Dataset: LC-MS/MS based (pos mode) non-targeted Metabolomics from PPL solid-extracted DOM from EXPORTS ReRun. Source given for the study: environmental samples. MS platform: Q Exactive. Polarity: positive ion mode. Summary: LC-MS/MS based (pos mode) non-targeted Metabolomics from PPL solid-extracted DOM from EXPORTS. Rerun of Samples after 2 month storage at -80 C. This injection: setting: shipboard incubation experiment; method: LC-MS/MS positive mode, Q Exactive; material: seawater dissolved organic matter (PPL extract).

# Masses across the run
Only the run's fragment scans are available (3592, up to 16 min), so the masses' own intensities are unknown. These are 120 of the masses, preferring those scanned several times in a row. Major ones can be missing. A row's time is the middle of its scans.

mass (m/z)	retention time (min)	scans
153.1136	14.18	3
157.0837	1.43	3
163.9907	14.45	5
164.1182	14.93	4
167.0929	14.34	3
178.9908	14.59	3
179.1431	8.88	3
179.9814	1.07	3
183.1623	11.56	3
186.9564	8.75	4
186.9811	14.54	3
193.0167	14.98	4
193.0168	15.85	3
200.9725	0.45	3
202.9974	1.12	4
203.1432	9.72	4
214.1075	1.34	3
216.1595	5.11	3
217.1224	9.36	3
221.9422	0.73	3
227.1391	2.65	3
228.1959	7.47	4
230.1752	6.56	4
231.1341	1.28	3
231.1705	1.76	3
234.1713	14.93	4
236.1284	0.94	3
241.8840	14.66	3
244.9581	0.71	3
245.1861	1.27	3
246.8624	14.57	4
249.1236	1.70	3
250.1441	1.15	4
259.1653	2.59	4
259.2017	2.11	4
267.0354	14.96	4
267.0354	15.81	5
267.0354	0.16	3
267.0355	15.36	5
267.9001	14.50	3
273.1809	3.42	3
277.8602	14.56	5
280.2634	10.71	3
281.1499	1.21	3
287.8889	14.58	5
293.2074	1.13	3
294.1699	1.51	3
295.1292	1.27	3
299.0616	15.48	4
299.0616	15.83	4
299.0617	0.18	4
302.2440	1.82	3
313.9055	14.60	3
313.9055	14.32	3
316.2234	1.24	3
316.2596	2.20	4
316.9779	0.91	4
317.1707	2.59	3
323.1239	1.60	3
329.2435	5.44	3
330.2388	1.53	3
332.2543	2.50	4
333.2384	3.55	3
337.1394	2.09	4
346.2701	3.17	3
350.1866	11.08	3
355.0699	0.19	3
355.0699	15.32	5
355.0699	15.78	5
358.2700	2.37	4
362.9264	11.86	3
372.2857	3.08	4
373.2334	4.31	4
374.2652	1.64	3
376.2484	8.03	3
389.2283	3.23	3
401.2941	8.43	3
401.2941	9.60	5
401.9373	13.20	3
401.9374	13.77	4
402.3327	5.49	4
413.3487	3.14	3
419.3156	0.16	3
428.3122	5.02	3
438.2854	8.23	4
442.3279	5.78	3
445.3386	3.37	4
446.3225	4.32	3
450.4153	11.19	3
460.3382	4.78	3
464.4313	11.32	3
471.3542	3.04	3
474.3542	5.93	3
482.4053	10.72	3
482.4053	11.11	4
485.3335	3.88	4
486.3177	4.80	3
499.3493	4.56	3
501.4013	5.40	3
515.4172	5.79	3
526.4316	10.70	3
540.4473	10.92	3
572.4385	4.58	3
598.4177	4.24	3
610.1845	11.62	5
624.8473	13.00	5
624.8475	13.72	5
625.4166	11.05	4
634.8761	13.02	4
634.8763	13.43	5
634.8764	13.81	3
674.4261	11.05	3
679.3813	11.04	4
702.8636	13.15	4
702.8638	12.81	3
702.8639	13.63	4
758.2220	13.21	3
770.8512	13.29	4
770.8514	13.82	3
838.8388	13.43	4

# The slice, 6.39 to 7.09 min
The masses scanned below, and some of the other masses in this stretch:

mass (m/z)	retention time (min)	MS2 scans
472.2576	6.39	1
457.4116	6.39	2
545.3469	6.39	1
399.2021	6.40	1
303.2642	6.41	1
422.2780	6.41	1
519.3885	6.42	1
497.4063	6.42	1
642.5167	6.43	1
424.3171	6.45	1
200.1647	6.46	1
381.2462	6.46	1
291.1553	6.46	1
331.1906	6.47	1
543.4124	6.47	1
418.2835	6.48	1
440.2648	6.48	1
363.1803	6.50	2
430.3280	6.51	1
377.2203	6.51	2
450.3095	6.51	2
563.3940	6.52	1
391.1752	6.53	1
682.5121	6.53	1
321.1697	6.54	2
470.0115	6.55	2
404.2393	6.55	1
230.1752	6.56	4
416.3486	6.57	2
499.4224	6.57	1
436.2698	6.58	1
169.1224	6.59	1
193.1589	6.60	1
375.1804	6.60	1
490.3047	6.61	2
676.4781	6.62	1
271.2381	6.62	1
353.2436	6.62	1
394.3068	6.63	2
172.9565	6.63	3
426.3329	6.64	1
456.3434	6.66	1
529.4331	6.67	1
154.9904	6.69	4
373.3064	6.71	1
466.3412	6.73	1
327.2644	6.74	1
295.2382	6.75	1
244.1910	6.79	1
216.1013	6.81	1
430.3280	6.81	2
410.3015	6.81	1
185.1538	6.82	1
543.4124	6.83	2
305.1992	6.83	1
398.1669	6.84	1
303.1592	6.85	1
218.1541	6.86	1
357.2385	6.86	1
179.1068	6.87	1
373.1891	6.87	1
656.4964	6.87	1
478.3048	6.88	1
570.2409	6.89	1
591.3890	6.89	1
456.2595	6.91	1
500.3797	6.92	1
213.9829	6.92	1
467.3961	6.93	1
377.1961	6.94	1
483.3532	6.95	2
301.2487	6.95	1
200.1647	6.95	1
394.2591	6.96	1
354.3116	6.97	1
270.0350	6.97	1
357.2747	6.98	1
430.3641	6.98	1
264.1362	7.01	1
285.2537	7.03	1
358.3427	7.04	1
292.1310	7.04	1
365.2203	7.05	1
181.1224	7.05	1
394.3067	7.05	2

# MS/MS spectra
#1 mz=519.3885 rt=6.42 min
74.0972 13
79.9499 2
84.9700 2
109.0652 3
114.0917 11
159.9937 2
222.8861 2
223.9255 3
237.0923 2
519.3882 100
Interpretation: Ion C27H52N4NaO4+, likely [M+Na]+ of C27H52N4O4; structure open. Confidence 0.91. Class: Fatty Acyls. This ion alone may not settle the call.
Peak assignments: 74.0972: C4H12N+; 109.0652: C7H9O+; 114.0917: C6H12NO+; 237.0923: C16H13O2+; 519.3882: precursor

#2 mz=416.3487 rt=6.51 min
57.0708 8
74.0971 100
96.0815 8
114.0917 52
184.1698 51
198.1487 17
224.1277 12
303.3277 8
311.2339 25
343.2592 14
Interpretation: Candidate ion formulas, none certain: C22H46N3O4+, score 0.83. If right, neutral C22H45N3O4, [M+H]+. Under C22H46N3O4+: peaks explained: 343.2592 C18H35N2O4+, 224.1277 C12H18NO3+, 198.1487 C11H20NO2+, 184.1698 C11H22NO+, 114.0917 C6H12NO+, 96.0815 C6H10N+, 74.0971 C4H12N+, 57.0708 C4H9+. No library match.

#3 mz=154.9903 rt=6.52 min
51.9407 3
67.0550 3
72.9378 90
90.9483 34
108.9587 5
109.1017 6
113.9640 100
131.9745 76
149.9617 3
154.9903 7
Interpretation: Likely inorganic or metal-containing ion. Confidence 0.80.

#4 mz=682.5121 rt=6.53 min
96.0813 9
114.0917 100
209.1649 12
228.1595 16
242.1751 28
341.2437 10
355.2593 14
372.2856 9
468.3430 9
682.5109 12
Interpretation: Ion C36H68N5O7+, likely [M+H]+ of C36H67N5O7; structure open. Confidence 0.95. Class: Fatty Acyls.
Peak assignments: 96.0813: C6H10N+; 114.0917: C6H12NO+; 209.1649: C12H21N2O+; 228.1595: C12H22NO3+; 242.1751: C13H24NO3+; 341.2437: C18H33N2O4+; 355.2593: C19H35N2O4+; 372.2856: C19H38N3O4+; 468.3430: C25H46N3O5+; 682.5109: precursor

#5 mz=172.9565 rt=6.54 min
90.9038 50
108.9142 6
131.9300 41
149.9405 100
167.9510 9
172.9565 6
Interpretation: Likely inorganic or metal-containing ion. Confidence 0.80.

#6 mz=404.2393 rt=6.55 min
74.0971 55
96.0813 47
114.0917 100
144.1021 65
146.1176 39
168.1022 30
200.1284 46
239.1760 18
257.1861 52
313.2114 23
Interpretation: Ion C18H34N3O7+, likely [M+H]+ of C18H33N3O7; structure open. Confidence 0.91.
Peak assignments: 74.0971: C4H12N+; 96.0813: C6H10N+; 114.0917: C6H12NO+; 144.1021: C7H14NO2+; 146.1176: C7H16NO2+; 168.1022: C9H14NO2+; 200.1284: C10H18NO3+; 239.1760: C13H23N2O2+ (C5H11NO5 lost); 257.1861: C13H25N2O3+ (C5H9NO4 lost)

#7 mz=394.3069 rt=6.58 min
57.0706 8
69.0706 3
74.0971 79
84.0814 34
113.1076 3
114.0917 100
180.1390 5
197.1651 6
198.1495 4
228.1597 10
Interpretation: Tentative composition C22H40N3O3+. This scan alone may not settle the call. Confidence 0.85.
Peak assignments: 57.0706: C4H9+; 74.0971: C4H12N+; 84.0814: C5H10N+; 114.0917: C6H12NO+; 180.1390: C11H18NO+; 197.1651: C11H21N2O+ (C11H19NO2 lost); 198.1495: C11H20NO2+ (C11H20N2O lost); 228.1597: C12H22NO3+ (C10H18N2 lost)

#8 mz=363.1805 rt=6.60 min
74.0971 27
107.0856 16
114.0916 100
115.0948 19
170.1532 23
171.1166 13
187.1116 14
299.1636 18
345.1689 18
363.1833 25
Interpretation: Ion C20H27O6+, likely [M+H]+ of C20H26O6; structure open.

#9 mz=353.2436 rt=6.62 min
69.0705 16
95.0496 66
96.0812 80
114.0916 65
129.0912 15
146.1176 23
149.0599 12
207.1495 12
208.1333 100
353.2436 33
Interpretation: Ion C19H33N2O4+, likely [M+H]+ of C19H32N2O4; structure open. Confidence 0.85. Class: Fatty Acyls.
Peak assignments: 69.0705: C5H9+; 95.0496: C6H7O+; 96.0812: C6H10N+; 114.0916: C6H12NO+; 129.0912: C7H13O2+; 146.1176: C7H16NO2+; 149.0599: C9H9O2+; 207.1495: C12H19N2O+ (C7H14O3 lost); 208.1333: C12H18NO2+ (C7H15NO2 lost); 353.2436: precursor

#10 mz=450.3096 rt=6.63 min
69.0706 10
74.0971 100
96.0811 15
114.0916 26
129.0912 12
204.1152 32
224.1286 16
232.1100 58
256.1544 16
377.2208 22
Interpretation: Low-mass fragments fit 129.0912 C7H13O2+, 114.0916 C6H12NO+, 96.0811 C6H10N+, 74.0971 C4H12N+, 69.0706 C5H9+. No formula scored well. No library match.

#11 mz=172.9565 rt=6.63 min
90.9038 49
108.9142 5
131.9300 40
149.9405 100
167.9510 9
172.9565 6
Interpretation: Likely inorganic or metal-containing ion. Confidence 0.80.

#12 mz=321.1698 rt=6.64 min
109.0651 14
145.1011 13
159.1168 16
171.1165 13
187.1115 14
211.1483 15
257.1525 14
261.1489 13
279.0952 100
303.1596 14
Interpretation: Ion C18H25O5+, likely [M+H]+ of C18H24O5; structure open. Confidence 0.90.
Peak assignments: 109.0651: C7H9O+; 145.1011: C11H13+ (C7H12O5 lost); 159.1168: C12H15+ (C6H10O5 lost); 171.1165: C13H15+ (C5H10O5 lost); 187.1115: C13H15O+ (C5H10O4 lost); 211.1483: C16H19+ (C2H6O5 lost); 261.1489: C16H21O3+ (C2H4O2 lost); 303.1596: C18H23O4+ (H2O lost)

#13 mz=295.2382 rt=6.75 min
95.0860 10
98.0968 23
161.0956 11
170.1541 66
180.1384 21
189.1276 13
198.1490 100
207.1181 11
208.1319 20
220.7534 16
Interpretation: Composition C17H31N2O2+; not identified further. Confidence 0.91.
Peak assignments: 95.0860: C7H11+; 98.0968: C6H12N+ (C11H19NO2 lost); 161.0956: C11H13O+; 170.1541: C10H20NO+ (C7H11NO lost); 180.1384: C11H18NO+ (C6H13NO lost); 198.1490: C11H20NO2+ (C6H11N lost)

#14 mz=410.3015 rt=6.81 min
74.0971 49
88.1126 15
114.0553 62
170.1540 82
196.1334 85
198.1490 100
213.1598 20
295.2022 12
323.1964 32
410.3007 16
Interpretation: Tentative composition C22H40N3O4+. Confidence 0.78.
Peak assignments: 74.0971: C4H12N+; 88.1126: C5H14N+; 114.0553: C5H8NO2+; 170.1540: C10H20NO+; 196.1334: C11H18NO2+; 198.1490: C11H20NO2+; 213.1598: C11H21N2O2+ (C11H19NO2 lost); 295.2022: C16H27N2O3+ (C6H13NO lost); 323.1964: C17H27N2O4+ (C5H13N lost); 410.3007: precursor

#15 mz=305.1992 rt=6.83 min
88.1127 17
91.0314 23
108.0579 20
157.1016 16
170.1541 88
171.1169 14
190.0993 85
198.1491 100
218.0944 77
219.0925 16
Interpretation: Low-mass fragments fit 171.1169 C13H15+, 170.1541 C10H20NO+, 157.1016 C12H13+, 88.1127 C5H14N+. No formula scored well. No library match.

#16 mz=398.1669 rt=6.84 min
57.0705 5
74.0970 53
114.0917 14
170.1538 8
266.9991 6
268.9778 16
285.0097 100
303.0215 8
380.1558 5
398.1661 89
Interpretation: Likely siloxane background ion. Confidence 0.95.

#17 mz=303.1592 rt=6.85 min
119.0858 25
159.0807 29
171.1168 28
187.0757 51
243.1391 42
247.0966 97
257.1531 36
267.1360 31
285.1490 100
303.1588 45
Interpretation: Composition C18H23O4+; not identified further. Confidence 1.00.
Peak assignments: 119.0858: C9H11+ (C9H12O4 lost); 159.0807: C11H11O+ (C7H12O3 lost); 171.1168: C13H15+ (C5H8O4 lost); 187.0757: C12H11O2+ (C6H12O2 lost); 243.1391: C16H19O2+ (C2H4O2 lost); 247.0966: C14H15O4+ (C4H8 lost); 285.1490: C18H21O3+ (H2O lost); 303.1588: precursor

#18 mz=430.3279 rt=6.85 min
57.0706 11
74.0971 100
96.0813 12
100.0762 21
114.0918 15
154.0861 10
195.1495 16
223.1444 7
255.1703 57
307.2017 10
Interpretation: Low-mass fragments fit 114.0918 C6H12NO+, 100.0762 C5H10NO+, 96.0813 C6H10N+, 74.0971 C4H12N+. Candidate ion formulas, none certain: C22H44N3O5+, score 0.31. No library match.

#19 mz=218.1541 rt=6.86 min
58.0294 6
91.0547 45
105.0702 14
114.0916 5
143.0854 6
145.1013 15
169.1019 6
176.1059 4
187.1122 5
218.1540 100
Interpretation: Ion C14H20NO+, likely [M+H]+ of C14H19NO; structure open. Confidence 0.74.
Peak assignments: 58.0294: C2H4NO+ (C12H16 lost); 91.0547: C7H7+ (C7H13NO lost); 105.0702: C8H9+ (C6H11NO lost); 114.0916: C6H12NO+ (C8H8 lost); 143.0854: C11H11+ (C3H9NO lost); 145.1013: C11H13+ (C3H7NO lost); 169.1019: C13H13+; 187.1122: C13H15O+ (CH5N lost); 218.1540: precursor

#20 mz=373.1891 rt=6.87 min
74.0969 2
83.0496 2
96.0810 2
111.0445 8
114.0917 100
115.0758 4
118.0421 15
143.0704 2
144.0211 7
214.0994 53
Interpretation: Low-mass fragments fit 114.0917 C6H12NO+, 111.0445 C6H7O2+. No formula scored well. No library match.

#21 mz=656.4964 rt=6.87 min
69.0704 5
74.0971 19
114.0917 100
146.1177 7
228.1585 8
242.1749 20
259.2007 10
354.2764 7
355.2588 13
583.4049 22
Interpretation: Low-mass fragments fit 146.1177 C7H16NO2+, 114.0917 C6H12NO+, 74.0971 C4H12N+, 69.0704 C5H9+. No formula scored well. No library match.

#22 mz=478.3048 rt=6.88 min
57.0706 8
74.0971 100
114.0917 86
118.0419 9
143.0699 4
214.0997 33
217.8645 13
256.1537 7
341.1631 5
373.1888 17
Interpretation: Low-mass fragments fit 114.0917 C6H12NO+, 74.0971 C4H12N+, 57.0706 C4H9+. No formula scored well. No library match.

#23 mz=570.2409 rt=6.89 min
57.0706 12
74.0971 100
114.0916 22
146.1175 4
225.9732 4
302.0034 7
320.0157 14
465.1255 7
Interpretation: Low-mass fragments fit 114.0916 C6H12NO+, 74.0971 C4H12N+. No formula scored well. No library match.

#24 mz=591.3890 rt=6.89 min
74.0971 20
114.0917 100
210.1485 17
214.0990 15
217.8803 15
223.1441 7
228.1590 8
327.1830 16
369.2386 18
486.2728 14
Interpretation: Low-mass fragments fit 114.0917 C6H12NO+, 74.0971 C4H12N+. No formula scored well. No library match.

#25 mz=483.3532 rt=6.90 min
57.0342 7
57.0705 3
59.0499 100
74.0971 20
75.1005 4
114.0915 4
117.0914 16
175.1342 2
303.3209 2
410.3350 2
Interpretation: [M+H]+ of C24H50O9; probably PPG (8), CC(O)COC(C)COC(C)COC(C)COC(C)COC(C)COC(C)COC(C)CO or a near isomer. Confidence 0.78. Class: Organooxygen compounds.
Chance of each structure for C24H50O9 [M+H]+: PPG (8), CC(O)COC(C)COC(C)COC(C)COC(C)COC(C)COC(C)COC(C)CO, p=42%; CC(O)COC(C)COC(C)COC(C)COCC(C)OCC(C)OCC(C)OCC(C)O, p=6%; not listed, p=52%
Peak assignments: 57.0342: C3H5O+; 59.0499: C3H7O+; 117.0914: C6H13O2+

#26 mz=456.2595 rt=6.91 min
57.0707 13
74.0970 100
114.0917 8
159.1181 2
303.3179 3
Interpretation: Low-mass fragments fit 114.0917 C6H12NO+, 74.0970 C4H12N+. Candidate ion formulas, none certain: C23H38NO8+, score 0.42. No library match.

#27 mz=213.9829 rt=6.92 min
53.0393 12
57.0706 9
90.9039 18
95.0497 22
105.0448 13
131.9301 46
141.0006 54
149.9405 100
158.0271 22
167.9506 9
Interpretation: Likely inorganic or metal-containing ion. This scan alone may not settle the call. Confidence 0.78.

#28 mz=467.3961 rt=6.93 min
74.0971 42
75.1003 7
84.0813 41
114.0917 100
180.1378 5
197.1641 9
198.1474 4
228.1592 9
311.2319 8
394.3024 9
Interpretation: Low-mass fragments fit 114.0917 C6H12NO+, 84.0813 C5H10N+, 74.0971 C4H12N+. Often a marker: 84.0813 (lysine or pipecolate immonium); isomers are possible. Candidate ion formulas, none certain: C26H51N4O3+, score 0.16. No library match.

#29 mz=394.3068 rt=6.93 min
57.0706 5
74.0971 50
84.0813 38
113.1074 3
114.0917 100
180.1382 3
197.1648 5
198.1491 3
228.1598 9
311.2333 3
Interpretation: Formula C22H39N3O3 ([M+H]+), rings plus double bonds: 5. No structure assigned.
Peak assignments: 57.0706: C4H9+; 74.0971: C4H12N+; 84.0813: C5H10N+; 114.0917: C6H12NO+; 197.1648: C11H21N2O+ (C11H19NO2 lost); 228.1598: C12H22NO3+ (C10H18N2 lost)

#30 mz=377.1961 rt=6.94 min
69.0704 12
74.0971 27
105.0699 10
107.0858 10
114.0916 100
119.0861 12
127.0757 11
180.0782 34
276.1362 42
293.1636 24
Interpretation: Tentative composition C21H29O6+.

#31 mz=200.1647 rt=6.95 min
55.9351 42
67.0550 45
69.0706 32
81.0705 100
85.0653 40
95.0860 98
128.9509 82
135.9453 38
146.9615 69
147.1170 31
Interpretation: Tentative composition C11H22NO2+. Confidence 0.88.
Peak assignments: 67.0550: C5H7+ (C6H15NO2 lost); 69.0706: C5H9+ (C6H13NO2 lost); 81.0705: C6H9+ (C5H13NO2 lost); 85.0653: C5H9O+ (C6H13NO lost); 95.0860: C7H11+ (C4H11NO2 lost); 147.1170: C11H15+ (2 H2O + NH3 lost)

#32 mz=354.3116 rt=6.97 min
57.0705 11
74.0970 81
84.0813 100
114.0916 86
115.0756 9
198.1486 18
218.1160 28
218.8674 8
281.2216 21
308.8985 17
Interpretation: Candidate ion formulas, none certain: C20H40N3O2+, score 0.65. If right, neutral C20H39N3O2, [M+H]+. Under C20H40N3O2+: peaks explained: 198.1486 C11H20NO2+, 115.0756 C6H11O2+, 114.0916 C6H12NO+, 84.0813 C5H10N+, 74.0970 C4H12N+, 57.0705 C4H9+. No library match.

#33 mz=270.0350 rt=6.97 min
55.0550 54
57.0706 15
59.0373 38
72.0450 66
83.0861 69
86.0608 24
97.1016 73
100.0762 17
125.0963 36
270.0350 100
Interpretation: Low-mass fragments fit 72.0450 C3H6NO+, 57.0706 C4H9+. No formula scored well. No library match.

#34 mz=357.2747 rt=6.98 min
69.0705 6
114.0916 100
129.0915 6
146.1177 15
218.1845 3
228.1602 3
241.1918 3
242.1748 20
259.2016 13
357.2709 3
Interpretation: Ion C19H37N2O4+, likely [M+H]+ of C19H36N2O4; structure open. Confidence 0.96.
Peak assignments: 69.0705: C5H9+; 114.0916: C6H12NO+; 129.0915: C7H13O2+; 146.1177: C7H16NO2+; 242.1748: C13H24NO3+ (C6H13NO lost); 259.2016: C13H27N2O3+ (C6H10O lost)

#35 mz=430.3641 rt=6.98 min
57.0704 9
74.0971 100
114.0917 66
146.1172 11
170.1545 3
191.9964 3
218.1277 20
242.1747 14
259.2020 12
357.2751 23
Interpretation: Candidate ion formulas, none certain: C23H48N3O4+, score 0.83. If right, neutral C23H47N3O4, [M+H]+. Under C23H48N3O4+: assigned ions: 357.2751 C19H37N2O4+, 259.2020 C13H27N2O3+, 242.1747 C13H24NO3+, 146.1172 C7H16NO2+, 114.0917 C6H12NO+, 74.0971 C4H12N+, 57.0704 C4H9+. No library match.

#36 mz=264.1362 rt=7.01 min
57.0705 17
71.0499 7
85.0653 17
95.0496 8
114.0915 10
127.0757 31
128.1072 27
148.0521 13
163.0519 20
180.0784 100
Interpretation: Low-mass fragments fit 128.1072 C7H14NO+, 127.0757 C7H11O2+, 114.0915 C6H12NO+, 95.0496 C6H7O+, 85.0653 C5H9O+, 71.0499 C4H7O+, 57.0705 C4H9+. Candidate ion formulas, none certain: C11H23NO4P+, score 0.14. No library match.

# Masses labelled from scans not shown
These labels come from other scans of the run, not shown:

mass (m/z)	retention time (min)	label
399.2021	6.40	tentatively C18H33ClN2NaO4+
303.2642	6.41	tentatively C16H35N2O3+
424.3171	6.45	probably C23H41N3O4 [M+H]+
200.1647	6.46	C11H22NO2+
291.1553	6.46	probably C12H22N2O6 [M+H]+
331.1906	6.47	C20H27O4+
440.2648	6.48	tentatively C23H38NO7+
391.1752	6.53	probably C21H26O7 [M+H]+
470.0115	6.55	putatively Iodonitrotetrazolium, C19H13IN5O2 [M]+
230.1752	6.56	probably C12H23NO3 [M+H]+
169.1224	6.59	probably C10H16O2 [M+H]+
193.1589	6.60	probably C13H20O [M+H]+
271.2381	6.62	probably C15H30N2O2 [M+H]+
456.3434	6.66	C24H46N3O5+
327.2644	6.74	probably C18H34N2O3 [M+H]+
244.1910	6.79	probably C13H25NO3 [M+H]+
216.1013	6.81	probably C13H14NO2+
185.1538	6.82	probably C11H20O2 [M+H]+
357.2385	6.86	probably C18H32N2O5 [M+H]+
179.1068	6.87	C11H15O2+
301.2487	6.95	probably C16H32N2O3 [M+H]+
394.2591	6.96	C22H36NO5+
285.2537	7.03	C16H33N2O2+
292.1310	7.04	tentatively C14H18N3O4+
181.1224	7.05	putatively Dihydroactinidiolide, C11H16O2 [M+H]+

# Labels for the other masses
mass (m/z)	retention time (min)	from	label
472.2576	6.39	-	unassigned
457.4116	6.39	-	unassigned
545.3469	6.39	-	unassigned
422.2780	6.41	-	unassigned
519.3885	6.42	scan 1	probably C27H52N4O4 [M+Na]+
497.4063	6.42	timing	probably [M+H]+ of the molecule that gives 519.3885 (C27H52N4O4)
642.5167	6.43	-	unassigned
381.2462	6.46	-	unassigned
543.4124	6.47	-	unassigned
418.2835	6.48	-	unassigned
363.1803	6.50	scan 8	probably C20H26O6 [M+H]+
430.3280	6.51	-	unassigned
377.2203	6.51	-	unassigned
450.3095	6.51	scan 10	unassigned
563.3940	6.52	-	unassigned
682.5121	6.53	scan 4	probably C36H67N5O7 [M+H]+
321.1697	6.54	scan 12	probably C18H24O5 [M+H]+
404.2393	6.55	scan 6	probably C18H33N3O7 [M+H]+
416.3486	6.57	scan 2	unassigned
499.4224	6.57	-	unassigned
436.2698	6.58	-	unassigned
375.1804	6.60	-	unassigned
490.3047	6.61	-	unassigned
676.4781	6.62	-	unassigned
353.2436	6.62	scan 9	probably C19H32N2O4 [M+H]+
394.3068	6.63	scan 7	tentatively C22H40N3O3+
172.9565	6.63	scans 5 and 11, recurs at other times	probably an inorganic or metal-containing ion (perhaps background, or a peak's tail)
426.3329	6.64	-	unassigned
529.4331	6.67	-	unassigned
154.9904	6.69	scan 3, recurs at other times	probably an inorganic or metal-containing ion (perhaps background, or a peak's tail)
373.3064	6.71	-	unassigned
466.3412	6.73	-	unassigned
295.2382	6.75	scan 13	C17H31N2O2+
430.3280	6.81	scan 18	unassigned
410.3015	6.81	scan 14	tentatively C22H40N3O4+
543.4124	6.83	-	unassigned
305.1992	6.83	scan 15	unassigned
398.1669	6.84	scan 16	probably a siloxane background ion
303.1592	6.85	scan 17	C18H23O4+
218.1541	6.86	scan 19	probably C14H19NO [M+H]+
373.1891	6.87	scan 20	unassigned
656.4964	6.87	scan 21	unassigned
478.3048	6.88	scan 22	unassigned
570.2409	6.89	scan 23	unassigned
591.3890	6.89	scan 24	unassigned
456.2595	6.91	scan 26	unassigned
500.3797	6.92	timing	probably [M+NH4]+ of the molecule that gives 483.3532 (likely PPG (8) or an isomer), usually a lab contaminant
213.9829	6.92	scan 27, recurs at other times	probably an inorganic or metal-containing ion (perhaps background, or a peak's tail)
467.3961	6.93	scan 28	unassigned
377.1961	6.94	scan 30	tentatively C21H29O6+
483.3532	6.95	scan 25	likely PPG (8) or an isomer, C24H50O9 [M+H]+, usually a lab contaminant
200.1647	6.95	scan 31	tentatively C11H22NO2+
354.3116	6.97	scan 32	unassigned
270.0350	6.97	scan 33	unassigned
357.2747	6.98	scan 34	probably C19H36N2O4 [M+H]+
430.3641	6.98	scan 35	unassigned
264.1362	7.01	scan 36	unassigned
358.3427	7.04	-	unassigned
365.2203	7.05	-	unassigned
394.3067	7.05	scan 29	probably C22H39N3O3 [M+H]+

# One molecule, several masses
- At 6.42 min, 2 masses probably come from one molecule, C27H52N4O4: 519.3885 [M+Na]+ and 497.4063 [M+H]+.
- At 6.95 min, 2 masses probably come from one molecule, likely PPG (8) or an isomer (C24H50O9), usually a lab contaminant: 483.3532 [M+H]+ and 500.3797 [M+NH4]+.